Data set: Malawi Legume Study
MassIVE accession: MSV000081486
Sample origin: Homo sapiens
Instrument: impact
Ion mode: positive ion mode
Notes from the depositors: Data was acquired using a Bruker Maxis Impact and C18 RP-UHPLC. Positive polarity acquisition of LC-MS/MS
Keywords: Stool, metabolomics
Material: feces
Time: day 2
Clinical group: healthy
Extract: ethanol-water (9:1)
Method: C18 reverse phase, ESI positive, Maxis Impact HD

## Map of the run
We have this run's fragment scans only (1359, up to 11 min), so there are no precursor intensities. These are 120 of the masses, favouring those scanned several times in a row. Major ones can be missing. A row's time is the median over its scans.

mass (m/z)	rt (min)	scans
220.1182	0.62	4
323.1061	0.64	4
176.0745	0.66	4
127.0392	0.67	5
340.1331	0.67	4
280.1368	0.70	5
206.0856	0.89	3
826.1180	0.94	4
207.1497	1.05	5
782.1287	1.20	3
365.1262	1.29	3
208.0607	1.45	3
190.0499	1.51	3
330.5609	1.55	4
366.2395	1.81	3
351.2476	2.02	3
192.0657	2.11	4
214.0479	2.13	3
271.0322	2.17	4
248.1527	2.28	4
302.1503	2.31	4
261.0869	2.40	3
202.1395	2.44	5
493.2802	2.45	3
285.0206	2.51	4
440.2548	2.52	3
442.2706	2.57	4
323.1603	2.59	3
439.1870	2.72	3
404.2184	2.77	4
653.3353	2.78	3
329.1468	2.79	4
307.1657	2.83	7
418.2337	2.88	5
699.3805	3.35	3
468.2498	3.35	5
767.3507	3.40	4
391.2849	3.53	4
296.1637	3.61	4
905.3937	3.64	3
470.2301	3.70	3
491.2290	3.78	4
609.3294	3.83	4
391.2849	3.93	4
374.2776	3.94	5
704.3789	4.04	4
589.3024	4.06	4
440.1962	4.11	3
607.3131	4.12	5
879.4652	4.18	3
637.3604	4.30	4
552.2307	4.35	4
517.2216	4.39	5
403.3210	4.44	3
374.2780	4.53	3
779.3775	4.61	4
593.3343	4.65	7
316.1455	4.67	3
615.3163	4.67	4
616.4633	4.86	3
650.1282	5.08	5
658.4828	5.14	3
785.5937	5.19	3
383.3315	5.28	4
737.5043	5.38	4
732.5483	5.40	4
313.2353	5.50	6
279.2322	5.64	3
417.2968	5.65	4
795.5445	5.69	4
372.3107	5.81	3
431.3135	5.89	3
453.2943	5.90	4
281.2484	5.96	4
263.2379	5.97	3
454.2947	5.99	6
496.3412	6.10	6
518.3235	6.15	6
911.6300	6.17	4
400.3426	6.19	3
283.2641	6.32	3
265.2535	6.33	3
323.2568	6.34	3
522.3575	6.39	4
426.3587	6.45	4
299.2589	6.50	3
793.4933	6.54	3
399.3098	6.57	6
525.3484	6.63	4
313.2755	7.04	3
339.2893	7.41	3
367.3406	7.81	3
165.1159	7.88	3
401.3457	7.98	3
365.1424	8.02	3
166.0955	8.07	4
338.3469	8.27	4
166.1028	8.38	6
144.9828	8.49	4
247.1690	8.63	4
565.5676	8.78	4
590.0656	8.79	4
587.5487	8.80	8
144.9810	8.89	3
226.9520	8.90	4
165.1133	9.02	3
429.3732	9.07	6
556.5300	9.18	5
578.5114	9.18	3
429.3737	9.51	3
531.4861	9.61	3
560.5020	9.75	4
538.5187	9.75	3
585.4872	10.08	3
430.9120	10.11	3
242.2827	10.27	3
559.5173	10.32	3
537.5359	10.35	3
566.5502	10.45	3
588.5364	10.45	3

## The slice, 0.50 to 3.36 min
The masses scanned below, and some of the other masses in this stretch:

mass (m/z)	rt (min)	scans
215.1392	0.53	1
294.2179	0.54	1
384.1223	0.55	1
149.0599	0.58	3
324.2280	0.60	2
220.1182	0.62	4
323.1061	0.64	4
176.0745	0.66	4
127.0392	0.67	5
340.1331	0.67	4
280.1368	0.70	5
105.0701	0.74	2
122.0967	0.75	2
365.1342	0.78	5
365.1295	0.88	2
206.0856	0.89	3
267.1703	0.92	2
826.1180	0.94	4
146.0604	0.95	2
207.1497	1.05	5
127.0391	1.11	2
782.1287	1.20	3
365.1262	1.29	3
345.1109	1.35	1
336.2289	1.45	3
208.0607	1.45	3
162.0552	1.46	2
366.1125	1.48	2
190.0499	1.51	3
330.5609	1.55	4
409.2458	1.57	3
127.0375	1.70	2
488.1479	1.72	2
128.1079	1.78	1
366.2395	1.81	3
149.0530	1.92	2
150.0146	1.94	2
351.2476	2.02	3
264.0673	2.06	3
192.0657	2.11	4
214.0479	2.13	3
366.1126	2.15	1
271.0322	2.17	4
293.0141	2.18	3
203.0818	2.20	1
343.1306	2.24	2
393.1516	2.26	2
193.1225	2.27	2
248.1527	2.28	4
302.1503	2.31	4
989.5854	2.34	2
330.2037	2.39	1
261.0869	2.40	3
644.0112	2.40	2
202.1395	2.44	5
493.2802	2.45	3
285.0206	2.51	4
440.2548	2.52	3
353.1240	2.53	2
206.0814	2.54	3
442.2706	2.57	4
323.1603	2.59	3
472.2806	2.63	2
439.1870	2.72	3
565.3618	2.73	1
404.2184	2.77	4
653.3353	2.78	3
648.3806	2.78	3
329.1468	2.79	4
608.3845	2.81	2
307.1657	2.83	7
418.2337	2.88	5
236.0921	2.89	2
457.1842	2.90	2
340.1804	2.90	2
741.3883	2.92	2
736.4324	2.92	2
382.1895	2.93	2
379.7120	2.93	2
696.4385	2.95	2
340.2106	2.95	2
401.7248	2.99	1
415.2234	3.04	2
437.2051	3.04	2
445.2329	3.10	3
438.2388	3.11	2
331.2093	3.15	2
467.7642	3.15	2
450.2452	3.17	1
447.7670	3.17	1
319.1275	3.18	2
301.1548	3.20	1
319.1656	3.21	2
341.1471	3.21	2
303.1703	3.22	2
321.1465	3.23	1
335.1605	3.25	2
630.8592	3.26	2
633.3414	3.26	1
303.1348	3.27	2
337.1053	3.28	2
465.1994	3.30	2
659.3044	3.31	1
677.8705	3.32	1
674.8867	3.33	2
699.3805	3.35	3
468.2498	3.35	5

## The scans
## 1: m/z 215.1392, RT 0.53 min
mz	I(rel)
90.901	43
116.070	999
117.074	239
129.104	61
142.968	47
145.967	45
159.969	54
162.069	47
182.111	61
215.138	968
C10H19N2O3+; most likely C10H18N2O3 as [M+H]+. No structure assigned. Class: Carboxylic acids and derivatives. This scan alone may not settle the call.
Annotated peaks: 116.070: C5H10NO2+ loss of C5H9NO; 215.138: C10H19N2O3+ (precursor)

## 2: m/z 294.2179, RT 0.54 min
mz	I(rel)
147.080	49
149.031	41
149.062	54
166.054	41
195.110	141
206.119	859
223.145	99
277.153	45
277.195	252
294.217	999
C16H28N3O2+; most likely C16H27N3O2 as [M+H]+. No structure assigned.
Possible structures for C16H27N3O2 [M+H]+ (probability): COc1cc(C(=O)NCCCNCCCCN)ccc1C (in silico) 0.04; COc1cccc(CC(=O)NCCCNCCCCN)c1 (in silico) 0.03; Cc1ccc(OCC(=O)NCCCNCCCCN)cc1 (in silico) 0.03; NCCCCNCCCNC(=O)CCc1ccc(O)cc1 (in silico) 0.03; something else 0.87
Annotated peaks: 147.080: C10H11O+ loss of C6H17N3O; 206.119: C12H16NO2+ loss of C4H12N2; 223.145: C12H19N2O2+ loss of C4H9N; 294.217: C16H28N3O2+ (precursor)

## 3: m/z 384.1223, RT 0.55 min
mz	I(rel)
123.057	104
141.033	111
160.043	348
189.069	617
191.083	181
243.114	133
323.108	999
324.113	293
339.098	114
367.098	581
Best ion formula, uncertain: C16H22N3O6S+.
Annotated peaks: 160.043: C6H10NO2S+; 191.083: C10H11N2O2+ loss of C6H11NO4S; 243.114: C14H15N2O2+ loss of C2H7NO4S; 323.108: C15H19N2O4S+ loss of CH3NO2; 367.098: C16H19N2O6S+ loss of NH3

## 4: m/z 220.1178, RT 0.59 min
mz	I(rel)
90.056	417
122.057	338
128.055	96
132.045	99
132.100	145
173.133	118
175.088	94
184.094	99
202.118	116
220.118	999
[M+H]+ of C9H17NO5; best candidate, uncertain: pantothenic acid, CC(C)(CO)C(O)C(=O)NCCC(=O)O.

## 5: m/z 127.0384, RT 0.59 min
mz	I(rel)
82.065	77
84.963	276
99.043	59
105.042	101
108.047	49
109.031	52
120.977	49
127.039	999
Best ion formula, uncertain: C6H7O3+.

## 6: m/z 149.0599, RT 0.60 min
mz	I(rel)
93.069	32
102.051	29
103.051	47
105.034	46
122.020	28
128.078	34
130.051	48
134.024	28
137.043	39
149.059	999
C9H9O2+; most likely C9H8O2 as [M+H]+. No structure assigned.

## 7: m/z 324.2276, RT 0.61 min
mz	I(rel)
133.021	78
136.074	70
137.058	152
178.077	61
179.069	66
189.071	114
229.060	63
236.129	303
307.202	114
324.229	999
Best ion formula, uncertain: C17H30N3O3+. This scan alone may not settle the call.

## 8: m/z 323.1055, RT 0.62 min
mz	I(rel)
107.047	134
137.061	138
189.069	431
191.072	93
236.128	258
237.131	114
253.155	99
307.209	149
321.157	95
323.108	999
The ion is C15H19N2O4S+. This scan alone may not settle the call.

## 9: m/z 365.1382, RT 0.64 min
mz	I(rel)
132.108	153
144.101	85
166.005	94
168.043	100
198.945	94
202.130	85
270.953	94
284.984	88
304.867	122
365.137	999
Best ion formula, uncertain: C20H22NaO5+. Another ion of the same compound would help confirm this.

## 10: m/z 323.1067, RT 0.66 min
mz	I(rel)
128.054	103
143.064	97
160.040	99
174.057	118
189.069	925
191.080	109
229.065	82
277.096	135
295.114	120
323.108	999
C15H19N2O4S+; most likely C15H18N2O4S as [M+H]+. No structure assigned.
Annotated peaks: 143.064: C6H11N2S+ loss of C9H8O4; 160.040: C9H6NO2+ loss of C6H13NO2S; 174.057: C7H12NO2S+ loss of C8H7NO2; 189.069: C7H13N2O2S+ loss of C8H6O2; 191.080: C10H11N2O2+ loss of C5H8O2S; 229.065: C9H13N2O3S+ loss of C6H6O; 323.108: C15H19N2O4S+ (precursor)

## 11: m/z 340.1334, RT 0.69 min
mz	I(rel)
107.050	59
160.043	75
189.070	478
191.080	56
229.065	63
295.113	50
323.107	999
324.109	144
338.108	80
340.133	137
Likely CC1(C)SC(CNC(=O)C(N)c2ccc(O)cc2)NC1C(=O)O (C15H21N3O4S, [M+H]+). Class: Carboxylic acids and derivatives.
Possible structures for C15H21N3O4S [M+H]+ (probability): CC1(C)SC(CNC(=O)C(N)c2ccc(O)cc2)NC1C(=O)O 0.72; something else 0.28
Annotated peaks: 107.050: C7H7O+; 160.043: C6H10NO2S+ (piece *C1NC(C(=O)O)C(C)(C)S1); 189.070: C7H13N2O2S+ (piece *NCC1NC(C(=O)O)C(C)(C)S1); 229.065: C9H13N2O3S+ loss of C6H9NO; 295.113: C14H19N2O3S+ loss of CH3NO; 323.107: C15H19N2O4S+ loss of NH3; 340.133: C15H22N3O4S+ (precursor)

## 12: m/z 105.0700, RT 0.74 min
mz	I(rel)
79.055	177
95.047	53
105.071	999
The ion is C8H9+.
Annotated peaks: 79.055: C6H7+ loss of C2H2; 105.071: C8H9+ (precursor)

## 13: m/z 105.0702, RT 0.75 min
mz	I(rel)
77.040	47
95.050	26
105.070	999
Best ion formula, uncertain: C8H9+.
Annotated peaks: 77.040: C6H5+ loss of C2H4; 105.070: C8H9+ (precursor)

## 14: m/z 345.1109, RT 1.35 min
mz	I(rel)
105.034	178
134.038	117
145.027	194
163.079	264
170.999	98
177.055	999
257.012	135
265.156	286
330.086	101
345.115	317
C14H21N2O6S+; most likely C14H20N2O6S as [M+H]+. No structure assigned.
Possible structures for C14H20N2O6S [M+H]+ (probability): COc1cc(C=CC(O)=NCCCCN)ccc1OS(=O)(=O)O 0.07; COc1ccc(C=CC(=O)NCCCCN)cc1OS(=O)(=O)O (in silico) 0.06; something else 0.87
Annotated peaks: 105.034: C7H5O+; 145.027: C9H5O2+; 163.079: C7H15O2S+ loss of C7H6N2O4; 177.055: C10H9O3+ loss of C4H12N2O3S; 257.012: C10H9O6S+ loss of C4H12N2; 265.156: C14H21N2O3+ loss of SO3; 345.115: C14H21N2O6S+ (precursor)

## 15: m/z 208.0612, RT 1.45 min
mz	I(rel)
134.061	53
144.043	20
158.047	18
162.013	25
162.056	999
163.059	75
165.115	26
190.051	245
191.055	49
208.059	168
C10H10NO4+; most likely C10H9NO4 as [M+H]+. No structure assigned.
Possible structures for C10H9NO4 [M+H]+ (probability): 2-(6-hydroxy-2-oxo-1,3-dihydroindol-3-yl)acetic acid, O=C(O)CC1C(=O)Nc2cc(O)ccc21 0.08; 2-(7-hydroxy-2-oxo-1,3-dihydroindol-3-yl)acetic acid, O=C(O)CC1C(=O)Nc2c(O)cccc21 0.07; 2-(5-hydroxy-2-oxo-1,3-dihydroindol-3-yl)acetic acid, O=C(O)CC1C(=O)Nc2ccc(O)cc21 (in silico) 0.05; something else 0.80
Annotated peaks: 134.061: C8H8NO+ loss of C2H2O3; 162.056: C9H8NO2+ loss of CH2O2; 190.051: C10H8NO3+ loss of H2O; 208.059: C10H10NO4+ (precursor)

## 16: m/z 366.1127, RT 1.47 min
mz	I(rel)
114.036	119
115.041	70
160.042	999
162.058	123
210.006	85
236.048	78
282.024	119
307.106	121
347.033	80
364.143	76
Best ion formula, uncertain: C16H20N3O5S+.
Annotated peaks: 160.042: C6H10NO2S+; 162.058: C6H12NO2S+; 236.048: C10H10N3O2S+ loss of C6H10O3

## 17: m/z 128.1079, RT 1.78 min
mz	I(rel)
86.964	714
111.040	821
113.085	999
Best ion formula, uncertain: C7H14NO+.

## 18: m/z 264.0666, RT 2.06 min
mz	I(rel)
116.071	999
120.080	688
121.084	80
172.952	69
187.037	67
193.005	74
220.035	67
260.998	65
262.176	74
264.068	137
C11H15NNaO3S+; most likely C11H15NO3S as [M+Na]+. No structure assigned. Another ion of the same compound would help confirm this.
Annotated peaks: 116.071: C5H10NO2+ loss of C6H5NaOS; 120.080: C8H10N+ loss of C3H5NaO3S; 187.037: C9H8NaO3+ loss of C2H7NS; 264.068: C11H15NNaO3S+ (precursor)

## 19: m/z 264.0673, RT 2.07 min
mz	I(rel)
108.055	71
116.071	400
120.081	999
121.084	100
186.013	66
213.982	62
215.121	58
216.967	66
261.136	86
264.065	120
C11H15NNaO3S+; most likely C11H15NO3S as [M+Na]+. No structure assigned. Another ion of the same compound would help confirm this.
Annotated peaks: 116.071: C5H10NO2+ loss of C6H5NaOS; 120.081: C8H10N+ loss of C3H5NaO3S; 264.065: C11H15NNaO3S+ (precursor)

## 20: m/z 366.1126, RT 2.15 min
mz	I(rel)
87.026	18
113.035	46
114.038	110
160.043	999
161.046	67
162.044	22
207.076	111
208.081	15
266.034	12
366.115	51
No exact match. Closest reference: Phenethicillin, CC(Oc1ccccc1)C(=O)NC1C(=O)N2C1SC(C)(C)C2C(=O)O ([M+H]+ 365.1166), shifted by +0.9952 (+N -CH). That gives C16H19N3O5S ([M+H]+). The scaffold is a hypothesis.
Annotated peaks: 87.026: C4H7S+; 113.035: C4H5N2O2+; 114.038: C5H8NS+; 160.043: C6H10NO2S+; 207.076: C10H11N2O3+ loss of C6H9NO2S; 366.115: C16H20N3O5S+ (precursor)

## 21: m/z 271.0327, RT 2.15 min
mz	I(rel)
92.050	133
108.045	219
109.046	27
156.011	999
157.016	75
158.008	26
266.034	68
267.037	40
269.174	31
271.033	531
Formula C9H10N4O2S2, ion [M+H]+. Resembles sulfamethizole (Cc1nnc(NS(=O)(=O)c2ccc(N)cc2)s1) but not peak for peak; possibly an isomer.
Annotated peaks: 92.050: C6H6N+ loss of C3H5N3O2S2; 108.045: C6H6NO+ loss of C3H5N3OS2; 156.011: C6H6NO2S+ loss of C3H5N3S; 158.008: C6H8NS2+ loss of C3H3N3O2; 271.033: C9H11N4O2S2+ (precursor)

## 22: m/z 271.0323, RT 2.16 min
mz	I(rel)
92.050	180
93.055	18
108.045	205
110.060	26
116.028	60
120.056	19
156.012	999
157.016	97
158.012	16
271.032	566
[M+H]+, C9H10N4O2S2, Cc1nnc(NS(=O)(=O)c2ccc(N)cc2)s1, sulfamethizole [level 2] Stereochemistry is not determined.
Annotated peaks: 92.050: C6H6N+ (piece *c1ccc(N)cc1); 108.045: C6H6NO+ loss of C3H5N3OS2; 116.028: C3H6N3S+ loss of C6H5NO2S; 156.012: C6H6NO2S+ (piece *S(=O)(=O)c1ccc(N)cc1); 271.032: C9H11N4O2S2+ (precursor)

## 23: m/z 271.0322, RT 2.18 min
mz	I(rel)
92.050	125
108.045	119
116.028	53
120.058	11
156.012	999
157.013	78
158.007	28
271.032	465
C9H10N4O2S2, seen as [M+H]+. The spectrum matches sulfamethizole, c1cc(S(=O)(=O)Nc2nnc(C)s2)ccc1N (MSI level 2). Isomers are not excluded.
Annotated peaks: 92.050: C6H6N+ (piece *c1ccc(N)cc1); 108.045: C6H6NO+ loss of C3H5N3OS2; 116.028: C3H6N3S+ loss of C6H5NO2S; 156.012: C6H6NO2S+ (piece *S(=O)(=O)c1ccc(N)cc1); 271.032: C9H11N4O2S2+ (precursor)

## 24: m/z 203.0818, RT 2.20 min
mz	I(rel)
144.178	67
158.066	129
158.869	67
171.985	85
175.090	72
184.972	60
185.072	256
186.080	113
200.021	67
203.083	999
C11H11N2O2+; most likely C11H10N2O2 as [M+H]+. No structure assigned.

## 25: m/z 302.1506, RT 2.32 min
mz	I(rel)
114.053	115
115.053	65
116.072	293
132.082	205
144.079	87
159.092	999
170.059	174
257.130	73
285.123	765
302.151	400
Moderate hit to trp-pro, NC(Cc1c[nH]c2ccccc12)C(=O)N1CCCC1C(=O)O; C16H19N3O3 as [M+H]+. The formula is firmer than the structure.
Annotated peaks: 132.082: C9H10N+ loss of C7H10N2O3; 159.092: C10H11N2+ loss of C6H9NO3; 257.130: C15H17N2O2+ loss of CH3NO; 285.123: C16H17N2O3+ loss of NH3; 302.151: C16H20N3O3+ (precursor)

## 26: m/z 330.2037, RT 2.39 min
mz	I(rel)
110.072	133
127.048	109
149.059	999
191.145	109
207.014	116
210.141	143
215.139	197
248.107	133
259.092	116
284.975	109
Best ion formula, uncertain: C18H29NNaO3+.
Annotated peaks: 215.139: C13H20NaO+ loss of C5H9NO2

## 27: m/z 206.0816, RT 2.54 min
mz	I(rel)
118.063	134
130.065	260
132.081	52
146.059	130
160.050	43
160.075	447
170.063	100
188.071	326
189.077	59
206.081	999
Formula C11H11NO3, ion [M+H]+. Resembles Indolelactic acid (O=C(O)C(O)Cc1c[nH]c2ccccc12) but not peak for peak; possibly an isomer. Compound class: Indoles and derivatives.
Annotated peaks: 130.065: C9H8N+ loss of C2H4O3; 132.081: C9H10N+ loss of C2H2O3; 146.059: C9H8NO+ loss of C2H4O2; 160.075: C10H10NO+ loss of CH2O2; 188.071: C11H10NO2+ loss of H2O; 206.081: C11H12NO3+ (precursor)

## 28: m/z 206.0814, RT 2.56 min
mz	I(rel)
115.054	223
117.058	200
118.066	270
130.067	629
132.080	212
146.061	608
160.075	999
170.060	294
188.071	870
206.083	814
Indolelactic acid, C11H11NO3, [M+H]+, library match (level 2). SMILES C(c1c[nH]c2ccccc12)C(O)C(=O)O.
Annotated peaks: 115.054: C9H7+ loss of C2H5NO3; 118.066: C8H8N+ (piece *c1c[nH]c2ccccc12); 132.080: C9H10N+ (piece *Cc1c[nH]c2ccccc12); 146.061: C9H8NO+ loss of C2H4O2; 160.075: C10H10NO+ loss of CH2O2; 170.060: C11H8NO+ loss of 2 H2O; 188.071: C11H10NO2+ loss of H2O; 206.083: C11H12NO3+ (precursor)

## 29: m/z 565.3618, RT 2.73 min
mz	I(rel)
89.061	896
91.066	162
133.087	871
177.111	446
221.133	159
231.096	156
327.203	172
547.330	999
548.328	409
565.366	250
By mass alone: 89.061 C4H9O2+. Possible markers: 89.061 (polyethylene glycol unit).

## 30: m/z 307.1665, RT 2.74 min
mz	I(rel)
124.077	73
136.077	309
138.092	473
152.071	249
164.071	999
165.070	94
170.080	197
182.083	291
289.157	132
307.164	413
The ion is C16H23N2O4+.
Annotated peaks: 124.077: C7H10NO+ loss of C9H13NO3; 136.077: C8H10NO+ loss of C8H13NO3; 138.092: C8H12NO+ loss of C8H11NO3; 152.071: C8H10NO2+ loss of C8H13NO2; 164.071: C9H10NO2+ loss of C7H13NO2; 165.070: C13H9+; 182.083: C9H12NO3+ loss of C7H11NO; 289.157: C16H21N2O3+ loss of H2O; 307.164: C16H23N2O4+ (precursor)

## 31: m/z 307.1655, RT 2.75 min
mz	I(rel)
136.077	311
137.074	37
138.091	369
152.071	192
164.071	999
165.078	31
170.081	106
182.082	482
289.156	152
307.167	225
The ion is C16H23N2O4+.
Annotated peaks: 136.077: C8H10NO+ loss of C8H13NO3; 138.091: C8H12NO+ loss of C8H11NO3; 152.071: C8H10NO2+ loss of C8H13NO2; 164.071: C9H10NO2+ loss of C7H13NO2; 170.081: C8H12NO3+ loss of C8H11NO; 182.082: C9H12NO3+ loss of C7H11NO; 289.156: C16H21N2O3+ loss of H2O; 307.167: C16H23N2O4+ (precursor)

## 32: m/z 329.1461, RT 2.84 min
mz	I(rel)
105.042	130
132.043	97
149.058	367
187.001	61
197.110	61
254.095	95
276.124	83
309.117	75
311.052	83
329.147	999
The ion is C16H22N2NaO4+. Another ion of the same compound would help confirm this.
Annotated peaks: 105.042: C4H6N2Na+; 149.058: C7H10NaO2+ loss of C9H12N2O2; 276.124: C15H18NO4+ loss of CH4NNa; 329.147: C16H22N2NaO4+ (precursor)

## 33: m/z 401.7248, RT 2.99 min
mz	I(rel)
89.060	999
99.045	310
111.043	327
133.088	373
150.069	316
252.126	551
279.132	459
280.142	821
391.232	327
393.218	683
By mass alone: 99.045 C5H7O2+, 89.060 C4H9O2+. Possible markers: 89.060 (polyethylene glycol unit).

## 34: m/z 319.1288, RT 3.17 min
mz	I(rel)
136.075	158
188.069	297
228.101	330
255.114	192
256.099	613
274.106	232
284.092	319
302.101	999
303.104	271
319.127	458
The ion is C16H19N2O5+.
Annotated peaks: 136.075: C8H10NO+ loss of C8H9NO4; 228.101: C14H14NO2+ loss of C2H5NO3; 255.114: C15H15N2O2+ loss of CH2O2 + H2O; 256.099: C15H14NO3+ loss of CH5NO2; 274.106: C15H16NO4+ loss of CH3NO; 284.092: C16H14NO4+ loss of H2O + NH3; 302.101: C16H16NO5+ loss of NH3; 319.127: C16H19N2O5+ (precursor)

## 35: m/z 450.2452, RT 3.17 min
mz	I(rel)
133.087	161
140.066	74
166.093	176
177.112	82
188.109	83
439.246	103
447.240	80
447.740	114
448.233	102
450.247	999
By mass alone: 133.087 C6H13O3+. Possible markers: 133.087 (polyethylene glycol unit).

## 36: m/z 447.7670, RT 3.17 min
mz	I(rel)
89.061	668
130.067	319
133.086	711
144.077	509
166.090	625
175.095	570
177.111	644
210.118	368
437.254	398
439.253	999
By mass alone: 89.061 C4H9O2+. Possible markers: 89.061 (polyethylene glycol unit).

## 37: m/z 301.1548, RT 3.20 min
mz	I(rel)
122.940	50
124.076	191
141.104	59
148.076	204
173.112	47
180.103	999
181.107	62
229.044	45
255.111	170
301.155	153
C17H21N2O3+; most likely C17H20N2O3 as [M+H]+. No structure assigned.
Annotated peaks: 124.076: C7H10NO+ loss of C10H11NO2; 148.076: C9H10NO+ loss of C8H11NO2; 180.103: C10H14NO2+ loss of C7H7NO; 301.155: C17H21N2O3+ (precursor)

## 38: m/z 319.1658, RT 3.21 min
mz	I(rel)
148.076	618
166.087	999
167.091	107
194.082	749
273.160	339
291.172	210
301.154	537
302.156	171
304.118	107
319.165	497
C17H23N2O4+; most likely C17H22N2O4 as [M+H]+. No structure assigned.
Annotated peaks: 148.076: C9H10NO+ loss of C8H13NO3; 166.087: C9H12NO2+ loss of C8H11NO2; 194.082: C10H12NO3+ loss of C7H11NO; 273.160: C16H21N2O2+ loss of CH2O2; 291.172: C16H23N2O3+ loss of CO; 301.154: C17H21N2O3+ loss of H2O; 319.165: C17H23N2O4+ (precursor)

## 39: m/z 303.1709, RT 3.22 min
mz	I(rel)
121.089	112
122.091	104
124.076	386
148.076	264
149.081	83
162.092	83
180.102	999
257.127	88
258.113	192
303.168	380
C17H23N2O3+; most likely C17H22N2O3 as [M+H]+. No structure assigned.
Annotated peaks: 124.076: C7H10NO+ loss of C10H13NO2; 148.076: C9H10NO+ loss of C8H13NO2; 162.092: C10H12NO+ loss of C7H11NO2; 180.102: C10H14NO2+ loss of C7H9NO; 257.127: C15H17N2O2+ loss of C2H6O; 258.113: C15H16NO3+ loss of C2H7N; 303.168: C17H23N2O3+ (precursor)

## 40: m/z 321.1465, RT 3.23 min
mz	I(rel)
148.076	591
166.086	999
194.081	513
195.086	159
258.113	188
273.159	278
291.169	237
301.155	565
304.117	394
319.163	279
The ion is C16H21N2O5+.
Annotated peaks: 148.076: C9H10NO+ loss of C7H11NO4; 166.086: C9H12NO2+ loss of C7H9NO3; 194.081: C10H12NO3+ loss of C6H9NO2; 258.113: C15H16NO3+ loss of CH5NO2; 304.117: C16H18NO5+ loss of NH3

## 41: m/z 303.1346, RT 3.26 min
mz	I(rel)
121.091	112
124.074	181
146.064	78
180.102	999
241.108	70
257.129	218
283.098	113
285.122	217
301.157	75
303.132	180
C16H19N2O4+; most likely C16H18N2O4 as [M+H]+. No structure assigned.
Annotated peaks: 180.102: C10H14NO2+ loss of C6H5NO2; 257.129: C15H17N2O2+ loss of CH2O2; 285.122: C16H17N2O3+ loss of H2O; 303.132: C16H19N2O4+ (precursor)

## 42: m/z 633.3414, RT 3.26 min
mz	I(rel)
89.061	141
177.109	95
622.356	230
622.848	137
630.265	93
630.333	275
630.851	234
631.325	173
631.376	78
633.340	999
Unassigned.

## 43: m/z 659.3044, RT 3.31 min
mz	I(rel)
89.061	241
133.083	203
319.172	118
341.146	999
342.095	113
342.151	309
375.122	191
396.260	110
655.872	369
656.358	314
Best ion formula, uncertain: C34H44N4NaO8+. Another ion of the same compound would help confirm this.

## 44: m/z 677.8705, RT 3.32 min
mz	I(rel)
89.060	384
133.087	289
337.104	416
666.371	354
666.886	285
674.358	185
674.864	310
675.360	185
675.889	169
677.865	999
By mass alone: 89.060 C4H9O2+. Possible markers: 89.060 (polyethylene glycol unit).

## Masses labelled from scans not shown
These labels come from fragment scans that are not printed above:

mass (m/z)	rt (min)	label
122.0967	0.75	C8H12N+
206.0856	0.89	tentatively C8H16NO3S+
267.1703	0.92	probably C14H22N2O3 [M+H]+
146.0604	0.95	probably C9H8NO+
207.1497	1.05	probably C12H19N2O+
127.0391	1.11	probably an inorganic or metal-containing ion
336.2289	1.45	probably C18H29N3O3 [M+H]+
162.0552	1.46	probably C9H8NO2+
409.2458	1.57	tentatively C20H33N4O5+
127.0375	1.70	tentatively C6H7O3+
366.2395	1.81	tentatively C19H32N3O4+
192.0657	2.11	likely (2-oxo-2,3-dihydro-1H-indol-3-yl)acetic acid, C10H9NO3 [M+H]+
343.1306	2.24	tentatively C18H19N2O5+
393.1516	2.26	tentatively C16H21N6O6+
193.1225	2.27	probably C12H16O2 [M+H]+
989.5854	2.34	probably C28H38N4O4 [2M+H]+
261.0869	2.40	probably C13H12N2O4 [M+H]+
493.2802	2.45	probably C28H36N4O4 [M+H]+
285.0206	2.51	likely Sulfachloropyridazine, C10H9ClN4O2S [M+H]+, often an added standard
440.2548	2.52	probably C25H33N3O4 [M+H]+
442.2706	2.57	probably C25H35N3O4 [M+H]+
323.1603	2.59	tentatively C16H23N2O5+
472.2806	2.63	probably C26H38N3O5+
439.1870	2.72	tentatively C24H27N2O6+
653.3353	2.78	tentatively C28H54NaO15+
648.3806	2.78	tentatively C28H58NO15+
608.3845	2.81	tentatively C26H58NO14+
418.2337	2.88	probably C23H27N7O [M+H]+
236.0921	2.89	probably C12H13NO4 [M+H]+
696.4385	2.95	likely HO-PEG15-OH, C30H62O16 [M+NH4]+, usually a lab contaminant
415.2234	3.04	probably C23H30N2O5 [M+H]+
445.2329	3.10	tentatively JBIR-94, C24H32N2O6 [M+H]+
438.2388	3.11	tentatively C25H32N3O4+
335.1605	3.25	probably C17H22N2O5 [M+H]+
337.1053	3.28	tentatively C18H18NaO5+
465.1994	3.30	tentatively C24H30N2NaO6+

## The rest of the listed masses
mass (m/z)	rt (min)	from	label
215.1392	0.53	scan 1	probably C10H18N2O3 [M+H]+
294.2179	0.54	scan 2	probably C16H27N3O2 [M+H]+
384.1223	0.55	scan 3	tentatively C16H22N3O6S+
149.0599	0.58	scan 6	probably C9H8O2 [M+H]+
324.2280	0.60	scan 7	tentatively C17H30N3O3+
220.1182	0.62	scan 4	tentatively pantothenic acid, C9H17NO5 [M+H]+
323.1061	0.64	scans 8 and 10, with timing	probably [M+H-NH3]+ of the molecule that gives 340.1331 (likely CC1(C)SC(CNC(=O)C(N)c2ccc(O)cc2)NC1C(=O)O)
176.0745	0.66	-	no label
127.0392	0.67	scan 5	tentatively C6H7O3+
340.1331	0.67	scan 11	likely CC1(C)SC(CNC(=O)C(N)c2ccc(O)cc2)NC1C(=O)O, C15H21N3O4S [M+H]+
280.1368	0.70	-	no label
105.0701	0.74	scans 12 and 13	C8H9+
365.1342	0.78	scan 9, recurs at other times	tentatively C20H22NaO5+ (perhaps background, or a peak's tail)
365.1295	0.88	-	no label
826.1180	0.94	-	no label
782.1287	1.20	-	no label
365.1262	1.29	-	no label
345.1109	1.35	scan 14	probably C14H20N2O6S [M+H]+
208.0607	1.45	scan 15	probably C10H9NO4 [M+H]+
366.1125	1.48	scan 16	tentatively C16H20N3O5S+
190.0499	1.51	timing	probably [M+H-H2O]+ of the molecule that gives 208.0607 (C10H9NO4)
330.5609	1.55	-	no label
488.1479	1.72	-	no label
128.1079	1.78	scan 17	tentatively C7H14NO+
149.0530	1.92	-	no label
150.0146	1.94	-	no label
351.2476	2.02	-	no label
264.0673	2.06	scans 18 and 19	probably C11H15NO3S [M+Na]+
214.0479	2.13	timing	probably [M+Na]+ of the molecule that gives 192.0657 (likely (2-oxo-2,3-dihydro-1H-indol-3-yl)acetic acid)
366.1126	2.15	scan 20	probably C16H19N3O5S [M+H]+
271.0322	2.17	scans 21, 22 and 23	putatively sulfamethizole, C9H10N4O2S2 [M+H]+, often an added standard
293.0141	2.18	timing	probably [M+Na]+ of the molecule that gives 271.0322 (putatively sulfamethizole), often an added standard
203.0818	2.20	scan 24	probably C11H10N2O2 [M+H]+
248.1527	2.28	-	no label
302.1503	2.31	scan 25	tentatively trp-pro or an isomer, C16H19N3O3 [M+H]+
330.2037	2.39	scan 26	tentatively C18H29NNaO3+
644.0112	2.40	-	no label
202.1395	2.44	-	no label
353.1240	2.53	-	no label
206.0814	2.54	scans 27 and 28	putatively Indolelactic acid, C11H11NO3 [M+H]+
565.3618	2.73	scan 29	no label
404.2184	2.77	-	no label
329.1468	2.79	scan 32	probably C16H22N2NaO4+
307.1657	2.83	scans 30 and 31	C16H23N2O4+
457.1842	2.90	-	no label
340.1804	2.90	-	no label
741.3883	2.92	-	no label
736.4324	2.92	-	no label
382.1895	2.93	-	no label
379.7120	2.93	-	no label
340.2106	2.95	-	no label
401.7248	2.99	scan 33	no label
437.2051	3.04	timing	probably [M+Na]+ of the molecule that gives 415.2234 (C23H30N2O5)
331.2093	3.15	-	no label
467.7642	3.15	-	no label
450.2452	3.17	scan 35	no label
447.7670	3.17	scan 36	no label
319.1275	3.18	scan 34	C16H19N2O5+
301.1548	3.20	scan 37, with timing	probably [M+H-H2O]+ of the molecule that gives 319.1656 (C17H22N2O4)
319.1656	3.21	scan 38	probably C17H22N2O4 [M+H]+
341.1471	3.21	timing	probably [M+Na]+ of the molecule that gives 319.1656 (C17H22N2O4)
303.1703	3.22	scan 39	probably C17H22N2O3 [M+H]+
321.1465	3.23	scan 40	C16H21N2O5+
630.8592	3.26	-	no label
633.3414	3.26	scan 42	no label
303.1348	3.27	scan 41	probably C16H18N2O4 [M+H]+
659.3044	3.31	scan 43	tentatively C34H44N4NaO8+
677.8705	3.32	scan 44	no label
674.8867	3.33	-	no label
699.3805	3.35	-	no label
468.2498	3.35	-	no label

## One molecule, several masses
- At 0.67 min, 2 masses probably come from one molecule, likely CC1(C)SC(CNC(=O)C(N)c2ccc(O)cc2)NC1C(=O)O (C15H21N3O4S): 340.1331 [M+H]+ and 323.1061 [M+H-NH3]+.
- At 1.45 min, 2 masses probably come from one molecule, C10H9NO4: 208.0607 [M+H]+ and 190.0499 [M+H-H2O]+.
- At 2.11 min, 2 masses probably come from one molecule, likely (2-oxo-2,3-dihydro-1H-indol-3-yl)acetic acid (C10H9NO3): 192.0657 [M+H]+ and 214.0479 [M+Na]+.
- At 2.17 min, 2 masses probably come from one molecule, putatively sulfamethizole (C9H10N4O2S2), often an added standard: 271.0322 [M+H]+ and 293.0141 [M+Na]+.
- At 3.04 min, 2 masses probably come from one molecule, C23H30N2O5: 415.2234 [M+H]+ and 437.2051 [M+Na]+.
- At 3.21 min, 3 masses probably come from one molecule, C17H22N2O4: 319.1656 [M+H]+, 341.1471 [M+Na]+ and 301.1548 [M+H-H2O]+.